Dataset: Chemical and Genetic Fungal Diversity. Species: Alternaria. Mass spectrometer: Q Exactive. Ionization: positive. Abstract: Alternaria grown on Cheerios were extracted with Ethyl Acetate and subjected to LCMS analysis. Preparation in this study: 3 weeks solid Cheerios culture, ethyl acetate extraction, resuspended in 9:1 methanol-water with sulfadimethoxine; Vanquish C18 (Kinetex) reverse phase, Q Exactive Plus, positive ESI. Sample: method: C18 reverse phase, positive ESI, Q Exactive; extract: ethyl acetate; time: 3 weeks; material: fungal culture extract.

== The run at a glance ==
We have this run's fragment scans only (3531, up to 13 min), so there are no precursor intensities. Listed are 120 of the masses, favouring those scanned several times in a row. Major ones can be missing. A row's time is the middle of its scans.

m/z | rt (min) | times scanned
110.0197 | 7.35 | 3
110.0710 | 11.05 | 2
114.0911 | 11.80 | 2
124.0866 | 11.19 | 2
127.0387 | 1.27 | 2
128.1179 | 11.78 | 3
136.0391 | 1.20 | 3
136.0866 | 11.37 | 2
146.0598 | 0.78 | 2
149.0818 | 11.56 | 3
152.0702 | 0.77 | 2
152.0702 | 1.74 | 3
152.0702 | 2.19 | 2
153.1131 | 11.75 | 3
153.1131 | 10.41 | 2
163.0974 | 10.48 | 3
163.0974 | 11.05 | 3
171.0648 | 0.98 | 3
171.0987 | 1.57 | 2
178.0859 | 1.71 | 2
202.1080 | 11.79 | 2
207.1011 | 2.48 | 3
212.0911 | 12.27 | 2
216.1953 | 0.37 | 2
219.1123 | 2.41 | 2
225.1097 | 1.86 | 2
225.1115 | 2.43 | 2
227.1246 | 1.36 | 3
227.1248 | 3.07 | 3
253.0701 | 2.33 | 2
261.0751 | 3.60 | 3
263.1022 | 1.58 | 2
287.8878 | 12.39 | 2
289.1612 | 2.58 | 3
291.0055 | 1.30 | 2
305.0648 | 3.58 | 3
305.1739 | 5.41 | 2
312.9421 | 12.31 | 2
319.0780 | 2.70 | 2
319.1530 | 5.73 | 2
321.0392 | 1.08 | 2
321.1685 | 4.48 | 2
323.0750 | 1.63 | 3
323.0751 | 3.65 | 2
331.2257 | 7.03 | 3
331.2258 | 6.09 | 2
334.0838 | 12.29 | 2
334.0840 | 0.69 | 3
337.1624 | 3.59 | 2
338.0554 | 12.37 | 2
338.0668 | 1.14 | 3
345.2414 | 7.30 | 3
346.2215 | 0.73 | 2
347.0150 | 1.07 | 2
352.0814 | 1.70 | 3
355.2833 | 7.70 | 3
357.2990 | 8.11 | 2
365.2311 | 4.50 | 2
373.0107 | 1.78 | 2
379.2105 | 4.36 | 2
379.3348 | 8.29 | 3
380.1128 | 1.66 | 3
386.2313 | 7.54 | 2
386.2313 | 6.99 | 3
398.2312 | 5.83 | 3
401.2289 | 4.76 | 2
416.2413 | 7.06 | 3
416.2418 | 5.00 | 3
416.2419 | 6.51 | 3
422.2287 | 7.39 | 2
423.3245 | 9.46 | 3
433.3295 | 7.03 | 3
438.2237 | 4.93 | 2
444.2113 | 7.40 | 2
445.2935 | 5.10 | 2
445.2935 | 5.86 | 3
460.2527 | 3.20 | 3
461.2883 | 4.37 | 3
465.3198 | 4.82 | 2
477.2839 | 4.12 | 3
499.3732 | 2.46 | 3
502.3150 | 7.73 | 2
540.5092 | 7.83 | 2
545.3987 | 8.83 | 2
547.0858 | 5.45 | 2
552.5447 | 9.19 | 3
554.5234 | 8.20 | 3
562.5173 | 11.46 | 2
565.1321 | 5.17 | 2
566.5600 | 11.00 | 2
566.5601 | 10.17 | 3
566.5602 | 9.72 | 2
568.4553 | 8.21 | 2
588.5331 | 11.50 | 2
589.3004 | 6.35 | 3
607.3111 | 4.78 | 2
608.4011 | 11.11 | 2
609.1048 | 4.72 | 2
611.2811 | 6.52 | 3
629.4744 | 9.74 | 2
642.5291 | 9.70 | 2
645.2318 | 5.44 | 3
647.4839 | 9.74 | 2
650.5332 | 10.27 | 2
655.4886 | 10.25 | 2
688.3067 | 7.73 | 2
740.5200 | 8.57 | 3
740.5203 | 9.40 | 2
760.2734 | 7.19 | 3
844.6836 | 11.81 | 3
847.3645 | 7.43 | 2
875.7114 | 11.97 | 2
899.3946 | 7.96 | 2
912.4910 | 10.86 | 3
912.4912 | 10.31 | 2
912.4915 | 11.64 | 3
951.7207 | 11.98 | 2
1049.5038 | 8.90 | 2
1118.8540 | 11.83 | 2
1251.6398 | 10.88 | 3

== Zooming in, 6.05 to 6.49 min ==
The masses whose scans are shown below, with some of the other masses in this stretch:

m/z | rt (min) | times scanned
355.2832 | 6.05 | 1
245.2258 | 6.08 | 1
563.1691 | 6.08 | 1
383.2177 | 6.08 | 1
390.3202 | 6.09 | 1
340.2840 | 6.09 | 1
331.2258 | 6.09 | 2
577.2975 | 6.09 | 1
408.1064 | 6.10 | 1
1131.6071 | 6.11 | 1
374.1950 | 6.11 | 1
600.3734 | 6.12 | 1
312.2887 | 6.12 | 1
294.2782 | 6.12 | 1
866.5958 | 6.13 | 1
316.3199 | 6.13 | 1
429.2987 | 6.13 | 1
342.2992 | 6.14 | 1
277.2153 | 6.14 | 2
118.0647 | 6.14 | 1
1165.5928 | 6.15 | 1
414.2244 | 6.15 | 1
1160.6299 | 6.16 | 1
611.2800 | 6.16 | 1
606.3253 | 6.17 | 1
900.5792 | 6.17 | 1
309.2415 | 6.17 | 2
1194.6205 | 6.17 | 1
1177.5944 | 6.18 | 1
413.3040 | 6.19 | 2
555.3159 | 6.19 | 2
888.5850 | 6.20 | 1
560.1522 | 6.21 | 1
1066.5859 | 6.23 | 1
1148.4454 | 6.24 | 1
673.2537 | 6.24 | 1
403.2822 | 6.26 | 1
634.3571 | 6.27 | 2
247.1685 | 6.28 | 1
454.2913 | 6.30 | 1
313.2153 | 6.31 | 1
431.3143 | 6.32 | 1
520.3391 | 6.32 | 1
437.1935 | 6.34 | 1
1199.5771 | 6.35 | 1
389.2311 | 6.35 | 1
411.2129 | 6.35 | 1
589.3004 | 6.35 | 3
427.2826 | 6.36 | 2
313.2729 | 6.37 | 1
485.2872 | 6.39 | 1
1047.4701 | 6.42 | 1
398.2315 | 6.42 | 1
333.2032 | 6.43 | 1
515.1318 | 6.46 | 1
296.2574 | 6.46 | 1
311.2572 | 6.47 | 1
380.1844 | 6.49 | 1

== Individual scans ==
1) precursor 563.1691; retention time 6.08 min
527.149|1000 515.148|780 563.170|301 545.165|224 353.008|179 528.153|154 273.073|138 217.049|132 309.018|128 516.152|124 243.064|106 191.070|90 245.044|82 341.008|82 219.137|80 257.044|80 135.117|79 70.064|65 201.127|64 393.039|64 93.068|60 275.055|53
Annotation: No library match. No formula scored well. Losses from the precursor: 2 H2O to 527.149. By mass alone: 135.117 C10H15+.

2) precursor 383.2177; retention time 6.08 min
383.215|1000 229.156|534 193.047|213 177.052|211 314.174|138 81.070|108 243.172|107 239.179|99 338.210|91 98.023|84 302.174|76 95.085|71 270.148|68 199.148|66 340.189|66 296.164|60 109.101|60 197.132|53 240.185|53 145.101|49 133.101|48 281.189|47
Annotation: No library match. No formula scored well. By mass alone: 145.101 C11H13+, 133.101 C10H13+, 109.101 C8H13+, 98.023 C4H4NO2+, 95.085 C7H11+, 81.070 C6H9+.

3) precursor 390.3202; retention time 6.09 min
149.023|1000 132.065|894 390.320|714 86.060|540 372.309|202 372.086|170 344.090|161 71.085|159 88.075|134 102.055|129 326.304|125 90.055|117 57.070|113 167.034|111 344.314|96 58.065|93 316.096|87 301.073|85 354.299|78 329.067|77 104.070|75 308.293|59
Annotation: C21H44NO5+; most likely C21H43NO5 as [M+H]+. No structure assigned. (p = 0.97).
Peak assignments:
  57.070 C4H9+
  58.065 C3H8N+
  71.085 C5H11+
  86.060 C4H8NO+
  88.075 C4H10NO+
  90.055 C3H8NO2+
  102.055 C4H8NO2+
  104.070 C4H10NO2+
  132.065 C5H10NO3+
  308.293 C20H38NO+
  326.304 C20H40NO2+
  344.314 C20H42NO3+
  354.299 C21H40NO3+
  372.309 C21H42NO4+
  390.320 C21H44NO5+ precursor

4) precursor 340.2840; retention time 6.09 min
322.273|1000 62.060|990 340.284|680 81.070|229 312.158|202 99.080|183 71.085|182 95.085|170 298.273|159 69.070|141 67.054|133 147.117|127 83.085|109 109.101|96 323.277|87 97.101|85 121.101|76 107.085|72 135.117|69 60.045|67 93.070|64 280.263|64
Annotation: C20H38NO3+; most likely C20H37NO3 as [M+H]+. No structure assigned. (p = 0.91).
Peak assignments:
  60.045 C2H6NO+
  62.060 C2H8NO+
  67.054 C5H7+
  69.070 C5H9+
  71.085 C5H11+
  81.070 C6H9+
  83.085 C6H11+
  93.070 C7H9+
  95.085 C7H11+
  97.101 C7H13+
  99.080 C6H11O+
  107.085 C8H11+
  109.101 C8H13+
  121.101 C9H13+
  135.117 C10H15+
  147.117 C11H15+
  280.263 C18H34NO+
  298.273 C18H36NO2+
  322.273 C20H36NO2+
  340.284 C20H38NO3+ precursor

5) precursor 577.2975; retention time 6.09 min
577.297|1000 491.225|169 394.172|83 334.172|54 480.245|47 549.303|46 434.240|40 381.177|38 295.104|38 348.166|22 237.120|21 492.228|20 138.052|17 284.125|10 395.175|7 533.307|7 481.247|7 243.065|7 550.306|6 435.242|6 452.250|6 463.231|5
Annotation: C30H42N4NaO6+; most likely C30H42N4O6 as [M+Na]+. No structure assigned. (p = 0.95).
Peak assignments:
  138.052 C5H9NNaO2+
  237.120 C10H18N2NaO3+
  243.065 C14H11O4+
  284.125 C15H19NNaO3+
  295.104 C15H16N2NaO3+
  334.172 C15H25N3NaO4+
  348.166 C19H23N3NaO2+
  394.172 C20H25N3NaO4+
  434.240 C24H33N3NaO3+
  480.245 C25H35N3NaO5+
  491.225 C25H32N4NaO5+
  533.307 C29H42N4NaO4+
  549.303 C29H42N4NaO5+
  577.297 C30H42N4NaO6+ precursor
Chance of each structure for C30H42N4O6 [M+Na]+:
  CC(C)CC1OC(=O)C2CCCN2C(=O)C(C(C)C)NC(=O)C2CCCN2C(=O)C(Cc2ccccc2)NC1=O (in silico): 12%
  CCC(C)C1NC(=O)C(Cc2ccccc2)OC(=O)C2CCCN2C(=O)C(C(C)C)NC(=O)C2CCCN2C1=O (in silico): 5%
  other: 83%

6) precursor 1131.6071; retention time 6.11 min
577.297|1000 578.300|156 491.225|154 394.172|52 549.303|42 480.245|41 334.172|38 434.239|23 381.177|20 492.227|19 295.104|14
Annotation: Comes out with scan 5, and the two masses fit one molecule, C30H42N4O6, as [M+Na]+ there and [2M+Na]+ here. That would make the ion C60H84N8NaO12+.

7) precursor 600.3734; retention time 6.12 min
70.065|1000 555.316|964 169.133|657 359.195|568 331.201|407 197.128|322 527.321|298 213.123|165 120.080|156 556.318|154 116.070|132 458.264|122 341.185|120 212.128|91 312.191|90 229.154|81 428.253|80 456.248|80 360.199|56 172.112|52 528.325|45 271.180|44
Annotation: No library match. Ranked ion formulas (unconfirmed): C32H50N5O6+ 0.16. Losses from the precursor: C2H7N to 555.316. By mass alone: 172.112 C12H14N+, 169.133 C9H17N2O+, 120.080 C8H10N+, 116.070 C5H10NO2+, 70.065 C4H8N+. Commonly read as 120.080 (phenylalanine immonium), 70.065 (proline immonium), though other structures fit.

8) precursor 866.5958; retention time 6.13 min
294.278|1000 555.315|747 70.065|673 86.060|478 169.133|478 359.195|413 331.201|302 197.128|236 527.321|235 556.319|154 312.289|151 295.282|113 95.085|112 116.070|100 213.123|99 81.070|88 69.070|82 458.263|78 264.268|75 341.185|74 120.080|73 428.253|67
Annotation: C48H84NO12+; most likely C24H40O6 as [2M+NH4]+. No structure assigned. Another ion of the same compound would help confirm this. (p = 0.78).
Peak assignments:
  69.070 C5H9+
  70.065 C4H8N+
  81.070 C6H9+
  86.060 C4H8NO+
  95.085 C7H11+
  116.070 C5H10NO2+
  120.080 C8H10N+
  264.268 C18H34N+
  294.278 C19H36NO+
  312.289 C19H38NO2+
  527.321 C28H47O9+
  555.315 C29H47O10+

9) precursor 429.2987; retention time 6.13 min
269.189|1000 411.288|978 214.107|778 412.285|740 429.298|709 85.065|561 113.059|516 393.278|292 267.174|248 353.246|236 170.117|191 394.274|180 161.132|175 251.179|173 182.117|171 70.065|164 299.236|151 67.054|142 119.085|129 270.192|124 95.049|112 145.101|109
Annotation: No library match. No formula scored well. Losses from the precursor: H2O to 411.288, 2 H2O to 393.278. By mass alone: 170.117 C9H16NO2+, 161.132 C12H17+, 145.101 C11H13+, 119.085 C9H11+, 113.059 C6H9O2+, 95.049 C6H7O+, 85.065 C5H9O+, 70.065 C4H8N+, 67.054 C5H7+. Commonly read as 70.065 (proline immonium), though other structures fit.

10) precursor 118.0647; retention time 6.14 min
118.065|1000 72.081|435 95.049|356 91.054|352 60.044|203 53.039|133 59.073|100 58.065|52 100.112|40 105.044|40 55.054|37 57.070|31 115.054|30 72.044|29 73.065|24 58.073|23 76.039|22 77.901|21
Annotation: Best ion formula, uncertain: C8H8N+.

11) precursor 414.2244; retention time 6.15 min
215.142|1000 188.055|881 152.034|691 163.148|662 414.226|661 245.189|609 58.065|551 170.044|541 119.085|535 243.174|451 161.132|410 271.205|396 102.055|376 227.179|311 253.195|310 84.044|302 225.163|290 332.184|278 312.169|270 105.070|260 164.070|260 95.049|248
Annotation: Best ion formula, uncertain: C24H32NO5+. This scan alone may not settle the call. (p = 0.79).
Peak assignments:
  58.065 C3H8N+
  84.044 C4H6NO+
  95.049 C6H7O+
  102.055 C4H8NO2+
  105.070 C8H9+
  119.085 C9H11+
  152.034 C7H6NO3+
  161.132 C12H17+
  163.148 C12H19+
  164.070 C9H10NO2+
  170.044 C7H8NO4+
  188.055 C7H10NO5+
  215.142 C15H19O+
  225.163 C17H21+
  227.179 C17H23+
  243.174 C17H23O+
  245.189 C17H25O+
  253.195 C19H25+
  271.205 C19H27O+
  332.184 C19H26NO4+
  414.226 C24H32NO5+ precursor

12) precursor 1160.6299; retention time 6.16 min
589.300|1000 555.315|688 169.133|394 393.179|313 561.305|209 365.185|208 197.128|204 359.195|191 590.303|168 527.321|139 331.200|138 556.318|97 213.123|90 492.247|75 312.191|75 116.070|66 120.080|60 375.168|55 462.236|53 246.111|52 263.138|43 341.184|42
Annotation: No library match. No formula scored well. By mass alone: 169.133 C9H17N2O+, 120.080 C8H10N+, 116.070 C5H10NO2+.

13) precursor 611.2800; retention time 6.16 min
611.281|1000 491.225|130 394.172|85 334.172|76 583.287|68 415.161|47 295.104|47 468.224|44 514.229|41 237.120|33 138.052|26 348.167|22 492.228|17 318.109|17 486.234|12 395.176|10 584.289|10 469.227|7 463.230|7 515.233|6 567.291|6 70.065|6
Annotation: Best ion formula, uncertain: C33H40N4NaO6+. (p = 0.58).
Peak assignments:
  70.065 C4H8N+
  138.052 C5H9NNaO2+
  237.120 C10H18N2NaO3+
  295.104 C15H16N2NaO3+
  334.172 C15H25N3NaO4+
  348.167 C19H23N3NaO2+
  394.172 C20H25N3NaO4+
  463.230 C24H32N4NaO4+
  468.224 C27H31N3NaO3+
  486.234 C27H33N3NaO4+
  491.225 C25H32N4NaO5+
  514.229 C28H33N3NaO5+
  567.291 C32H40N4NaO4+
  583.287 C32H40N4NaO5+
  611.281 C33H40N4NaO6+ precursor
Chance of each structure for C33H40N4O6 [M+Na]+:
  CC(C)C1NC(=O)C2CCCN2C(=O)C(Cc2ccccc2)NC(=O)C(Cc2ccccc2)OC(=O)C2CCCN2C1=O (in silico): 13%
  other: 87%

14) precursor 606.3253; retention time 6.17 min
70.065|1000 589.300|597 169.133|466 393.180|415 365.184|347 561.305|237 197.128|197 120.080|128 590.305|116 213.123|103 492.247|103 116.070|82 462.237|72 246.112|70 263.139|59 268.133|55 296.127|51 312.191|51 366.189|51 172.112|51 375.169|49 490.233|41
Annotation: C33H44N5O6+; most likely C33H40N4O6 as [M+NH4]+. No structure assigned. (p = 0.97).
Peak assignments:
  70.065 C4H8N+
  116.070 C5H10NO2+
  120.080 C8H10N+
  169.133 C9H17N2O+
  172.112 C12H14N+
  197.128 C10H17N2O2+
  213.123 C10H17N2O3+
  246.112 C14H16NO3+
  263.139 C14H19N2O3+
  268.133 C17H18NO2+
  296.127 C18H18NO3+
  312.191 C15H26N3O4+
  365.184 C22H25N2O3+
  375.169 C23H23N2O3+
  393.180 C23H25N2O4+
  462.237 C27H32N3O4+
  490.233 C28H32N3O5+
  492.247 C28H34N3O5+
  561.305 C32H41N4O5+
  589.300 C33H41N4O6+
Chance of each structure for C33H40N4O6 [M+NH4]+:
  CC(C)C1NC(=O)C2CCCN2C(=O)C(Cc2ccccc2)NC(=O)C(Cc2ccccc2)OC(=O)C2CCCN2C1=O (in silico): 22%
  other: 78%

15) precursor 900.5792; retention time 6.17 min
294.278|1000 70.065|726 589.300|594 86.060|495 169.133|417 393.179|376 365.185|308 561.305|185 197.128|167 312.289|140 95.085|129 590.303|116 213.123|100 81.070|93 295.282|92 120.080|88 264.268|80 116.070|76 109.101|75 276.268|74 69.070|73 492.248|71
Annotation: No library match. No formula scored well. By mass alone: 169.133 C9H17N2O+, 120.080 C8H10N+, 116.070 C5H10NO2+, 109.101 C8H13+, 95.085 C7H11+, 86.060 C4H8NO+, 81.070 C6H9+, 70.065 C4H8N+, 69.070 C5H9+. Commonly read as 70.065 (proline immonium), though other structures fit.

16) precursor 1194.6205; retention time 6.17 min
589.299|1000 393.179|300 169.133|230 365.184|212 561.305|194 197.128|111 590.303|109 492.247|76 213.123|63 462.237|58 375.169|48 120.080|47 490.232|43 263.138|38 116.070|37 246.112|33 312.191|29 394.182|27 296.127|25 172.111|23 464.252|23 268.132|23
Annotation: Composition C66H84N9O12+; not identified further. Another ion of the same compound would help confirm this. Some main peaks are unassigned, so the spectrum may be mixed.

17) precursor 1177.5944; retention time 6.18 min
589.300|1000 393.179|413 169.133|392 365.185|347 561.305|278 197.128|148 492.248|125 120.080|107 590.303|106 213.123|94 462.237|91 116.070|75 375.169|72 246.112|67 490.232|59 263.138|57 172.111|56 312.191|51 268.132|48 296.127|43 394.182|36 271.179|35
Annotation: Comes out with scan 14, and together they fit one molecule, C33H40N4O6, as [M+NH4]+ there and [2M+H]+ here. So this ion is probably C66H81N8O12+.
Peak assignments:
  116.070 C5H10NO2+
  120.080 C8H10N+
  169.133 C9H17N2O+
  172.111 C12H14N+
  197.128 C10H17N2O2+
  213.123 C10H17N2O3+
  246.112 C14H16NO3+
  263.138 C14H19N2O3+
  268.132 C17H18NO2+
  296.127 C18H18NO3+
  312.191 C15H26N3O4+
  365.185 C22H25N2O3+
  375.169 C23H23N2O3+
  393.179 C23H25N2O4+

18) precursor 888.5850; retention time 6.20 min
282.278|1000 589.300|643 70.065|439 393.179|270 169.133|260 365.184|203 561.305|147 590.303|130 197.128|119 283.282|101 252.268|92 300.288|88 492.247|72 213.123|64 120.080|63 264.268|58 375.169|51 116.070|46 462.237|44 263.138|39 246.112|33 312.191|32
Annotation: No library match. No formula scored well. By mass alone: 169.133 C9H17N2O+, 120.080 C8H10N+, 70.065 C4H8N+. Commonly read as 70.065 (proline immonium), though other structures fit.

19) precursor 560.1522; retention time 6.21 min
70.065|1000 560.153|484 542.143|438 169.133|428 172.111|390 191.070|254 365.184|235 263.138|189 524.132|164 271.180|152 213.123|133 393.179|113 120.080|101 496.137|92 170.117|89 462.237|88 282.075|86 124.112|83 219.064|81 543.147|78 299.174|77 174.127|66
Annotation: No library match. No formula scored well. Losses from the precursor: H2O to 542.143, 2 H2O to 524.132. By mass alone: 174.127 C12H16N+, 172.111 C12H14N+, 170.117 C9H16NO2+, 169.133 C9H17N2O+, 124.112 C8H14N+, 120.080 C8H10N+, 70.065 C4H8N+. Commonly read as 70.065 (proline immonium), though other structures fit.

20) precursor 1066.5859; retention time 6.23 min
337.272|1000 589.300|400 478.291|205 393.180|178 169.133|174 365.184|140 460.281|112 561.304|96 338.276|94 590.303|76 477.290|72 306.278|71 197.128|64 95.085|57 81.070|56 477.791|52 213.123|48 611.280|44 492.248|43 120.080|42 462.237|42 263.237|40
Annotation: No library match. No formula scored well. By mass alone: 169.133 C9H17N2O+, 95.085 C7H11+, 81.070 C6H9+.

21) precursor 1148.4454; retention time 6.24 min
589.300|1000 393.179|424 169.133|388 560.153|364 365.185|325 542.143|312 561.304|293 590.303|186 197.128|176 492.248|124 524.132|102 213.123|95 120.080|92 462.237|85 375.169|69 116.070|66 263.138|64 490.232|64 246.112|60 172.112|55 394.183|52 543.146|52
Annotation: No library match. No formula scored well. By mass alone: 172.112 C12H14N+, 169.133 C9H17N2O+, 120.080 C8H10N+, 116.070 C5H10NO2+.

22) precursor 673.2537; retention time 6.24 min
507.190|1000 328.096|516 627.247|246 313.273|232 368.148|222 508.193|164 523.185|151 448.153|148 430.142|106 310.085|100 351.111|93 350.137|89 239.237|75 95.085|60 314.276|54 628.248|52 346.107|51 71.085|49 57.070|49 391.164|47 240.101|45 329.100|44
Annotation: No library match. Ranked ion formulas (unconfirmed): C40H37N2O8+ 0.24. By mass alone: 95.085 C7H11+.

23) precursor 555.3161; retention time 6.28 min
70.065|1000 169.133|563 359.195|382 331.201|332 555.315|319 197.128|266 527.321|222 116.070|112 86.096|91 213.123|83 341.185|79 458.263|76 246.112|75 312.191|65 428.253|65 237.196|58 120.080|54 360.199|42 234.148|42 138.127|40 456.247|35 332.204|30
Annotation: C30H43N4O6+; most likely C30H42N4O6 as [M+H]+. No structure assigned. (p = 1.00). Class: Peptidomimetics.
Peak assignments:
  70.065 C4H8N+
  86.096 C5H12N+
  116.070 C5H10NO2+
  120.080 C8H10N+
  138.127 C9H16N+
  169.133 C9H17N2O+
  197.128 C10H17N2O2+
  213.123 C10H17N2O3+
  234.148 C14H20NO2+
  237.196 C14H25N2O+
  246.112 C14H16NO3+
  312.191 C15H26N3O4+
  331.201 C19H27N2O3+
  341.185 C20H25N2O3+
  359.195 C20H27N2O4+
  428.253 C24H34N3O4+
  458.263 C25H36N3O5+
  527.321 C29H43N4O5+
  555.315 C30H43N4O6+ precursor

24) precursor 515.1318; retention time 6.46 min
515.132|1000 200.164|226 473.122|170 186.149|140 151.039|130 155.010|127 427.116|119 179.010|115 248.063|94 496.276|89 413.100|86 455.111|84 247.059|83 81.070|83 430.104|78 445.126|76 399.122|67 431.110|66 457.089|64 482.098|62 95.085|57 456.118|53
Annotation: Best ion formula, uncertain: C29H23O9+. This scan alone may not settle the call. (p = 0.80).
Peak assignments:
  81.070 C6H9+
  95.085 C7H11+
  151.039 C8H7O3+
  247.059 C13H11O5+
  399.122 C25H19O5+
  413.100 C25H17O6+
  427.116 C26H19O6+
  430.104 C25H18O7+•
  445.126 C26H21O7+
  455.111 C27H19O7+
  456.118 C27H20O7+•
  457.089 C26H17O8+
  473.122 C27H21O8+
  482.098 C28H18O8+•
  515.132 C29H23O9+ precursor

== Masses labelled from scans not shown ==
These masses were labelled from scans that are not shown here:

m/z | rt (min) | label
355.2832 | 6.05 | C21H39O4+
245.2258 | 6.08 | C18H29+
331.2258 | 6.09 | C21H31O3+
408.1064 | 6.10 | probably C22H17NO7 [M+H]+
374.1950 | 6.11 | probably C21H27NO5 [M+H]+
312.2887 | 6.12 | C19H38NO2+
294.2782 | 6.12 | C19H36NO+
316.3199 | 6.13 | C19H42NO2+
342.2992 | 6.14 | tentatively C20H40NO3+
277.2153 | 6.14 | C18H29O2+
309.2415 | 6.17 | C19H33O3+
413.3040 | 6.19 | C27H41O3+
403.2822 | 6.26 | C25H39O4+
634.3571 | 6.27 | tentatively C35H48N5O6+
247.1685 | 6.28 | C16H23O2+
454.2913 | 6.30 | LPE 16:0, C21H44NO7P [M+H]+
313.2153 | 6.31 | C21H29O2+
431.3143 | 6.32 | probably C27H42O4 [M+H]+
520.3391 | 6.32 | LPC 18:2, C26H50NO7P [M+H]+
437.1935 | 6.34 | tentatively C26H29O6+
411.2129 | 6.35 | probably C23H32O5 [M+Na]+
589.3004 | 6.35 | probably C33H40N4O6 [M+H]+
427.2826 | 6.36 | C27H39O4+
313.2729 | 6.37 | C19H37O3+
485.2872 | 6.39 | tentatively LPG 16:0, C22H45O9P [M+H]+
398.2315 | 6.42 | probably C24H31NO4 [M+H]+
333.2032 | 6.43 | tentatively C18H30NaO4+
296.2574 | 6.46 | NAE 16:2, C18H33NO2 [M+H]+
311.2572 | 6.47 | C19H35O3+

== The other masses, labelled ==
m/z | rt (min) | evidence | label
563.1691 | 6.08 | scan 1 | unknown
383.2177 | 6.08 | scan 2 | unknown
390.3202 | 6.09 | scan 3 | probably C21H43NO5 [M+H]+
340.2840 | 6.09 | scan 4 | probably C20H37NO3 [M+H]+
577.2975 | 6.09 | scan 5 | probably C30H42N4O6 [M+Na]+
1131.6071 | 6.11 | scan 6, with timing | probably [2M+Na]+ of the molecule that gives 577.2975 (C30H42N4O6)
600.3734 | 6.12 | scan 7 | unknown
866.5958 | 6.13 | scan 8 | probably C24H40O6 [2M+NH4]+
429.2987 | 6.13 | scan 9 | unknown
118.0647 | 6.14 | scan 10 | tentatively C8H8N+
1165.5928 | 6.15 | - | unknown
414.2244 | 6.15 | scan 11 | tentatively C24H32NO5+
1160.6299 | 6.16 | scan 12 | unknown
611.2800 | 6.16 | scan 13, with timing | probably [M+Na]+ of the molecule that gives 606.3253 (C33H40N4O6)
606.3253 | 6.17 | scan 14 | probably C33H40N4O6 [M+NH4]+
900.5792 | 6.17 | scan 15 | unknown
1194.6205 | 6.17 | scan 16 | probably C66H84N9O12+ (the spectrum may be mixed)
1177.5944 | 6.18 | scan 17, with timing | probably [2M+H]+ of the molecule that gives 606.3253 (C33H40N4O6)
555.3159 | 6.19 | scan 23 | probably C30H42N4O6 [M+H]+
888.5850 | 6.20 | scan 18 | unknown
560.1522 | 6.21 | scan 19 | unknown
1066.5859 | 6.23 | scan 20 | unknown
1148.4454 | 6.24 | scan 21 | unknown
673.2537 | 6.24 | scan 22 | unknown
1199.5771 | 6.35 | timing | probably [2M+Na]+ of the molecule that gives 589.3004 (C33H40N4O6)
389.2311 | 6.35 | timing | probably [M+H]+ of the molecule that gives 411.2129 (C23H32O5)
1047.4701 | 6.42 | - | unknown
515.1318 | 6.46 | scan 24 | tentatively C29H23O9+
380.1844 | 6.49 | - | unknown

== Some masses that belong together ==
- At 6.09 min, 2 masses probably come from one molecule, C30H42N4O6: 577.2975 [M+Na]+ and 1131.6071 [2M+Na]+.
- At 6.17 min, 3 masses probably come from one molecule, C33H40N4O6: 606.3253 [M+NH4]+, 611.2800 [M+Na]+ and 1177.5944 [2M+H]+.
- At 6.35 min, 2 masses probably come from one molecule, C23H32O5: 411.2129 [M+Na]+ and 389.2311 [M+H]+.
- At 6.35 min, 2 masses probably come from one molecule, C33H40N4O6: 589.3004 [M+H]+ and 1199.5771 [2M+Na]+.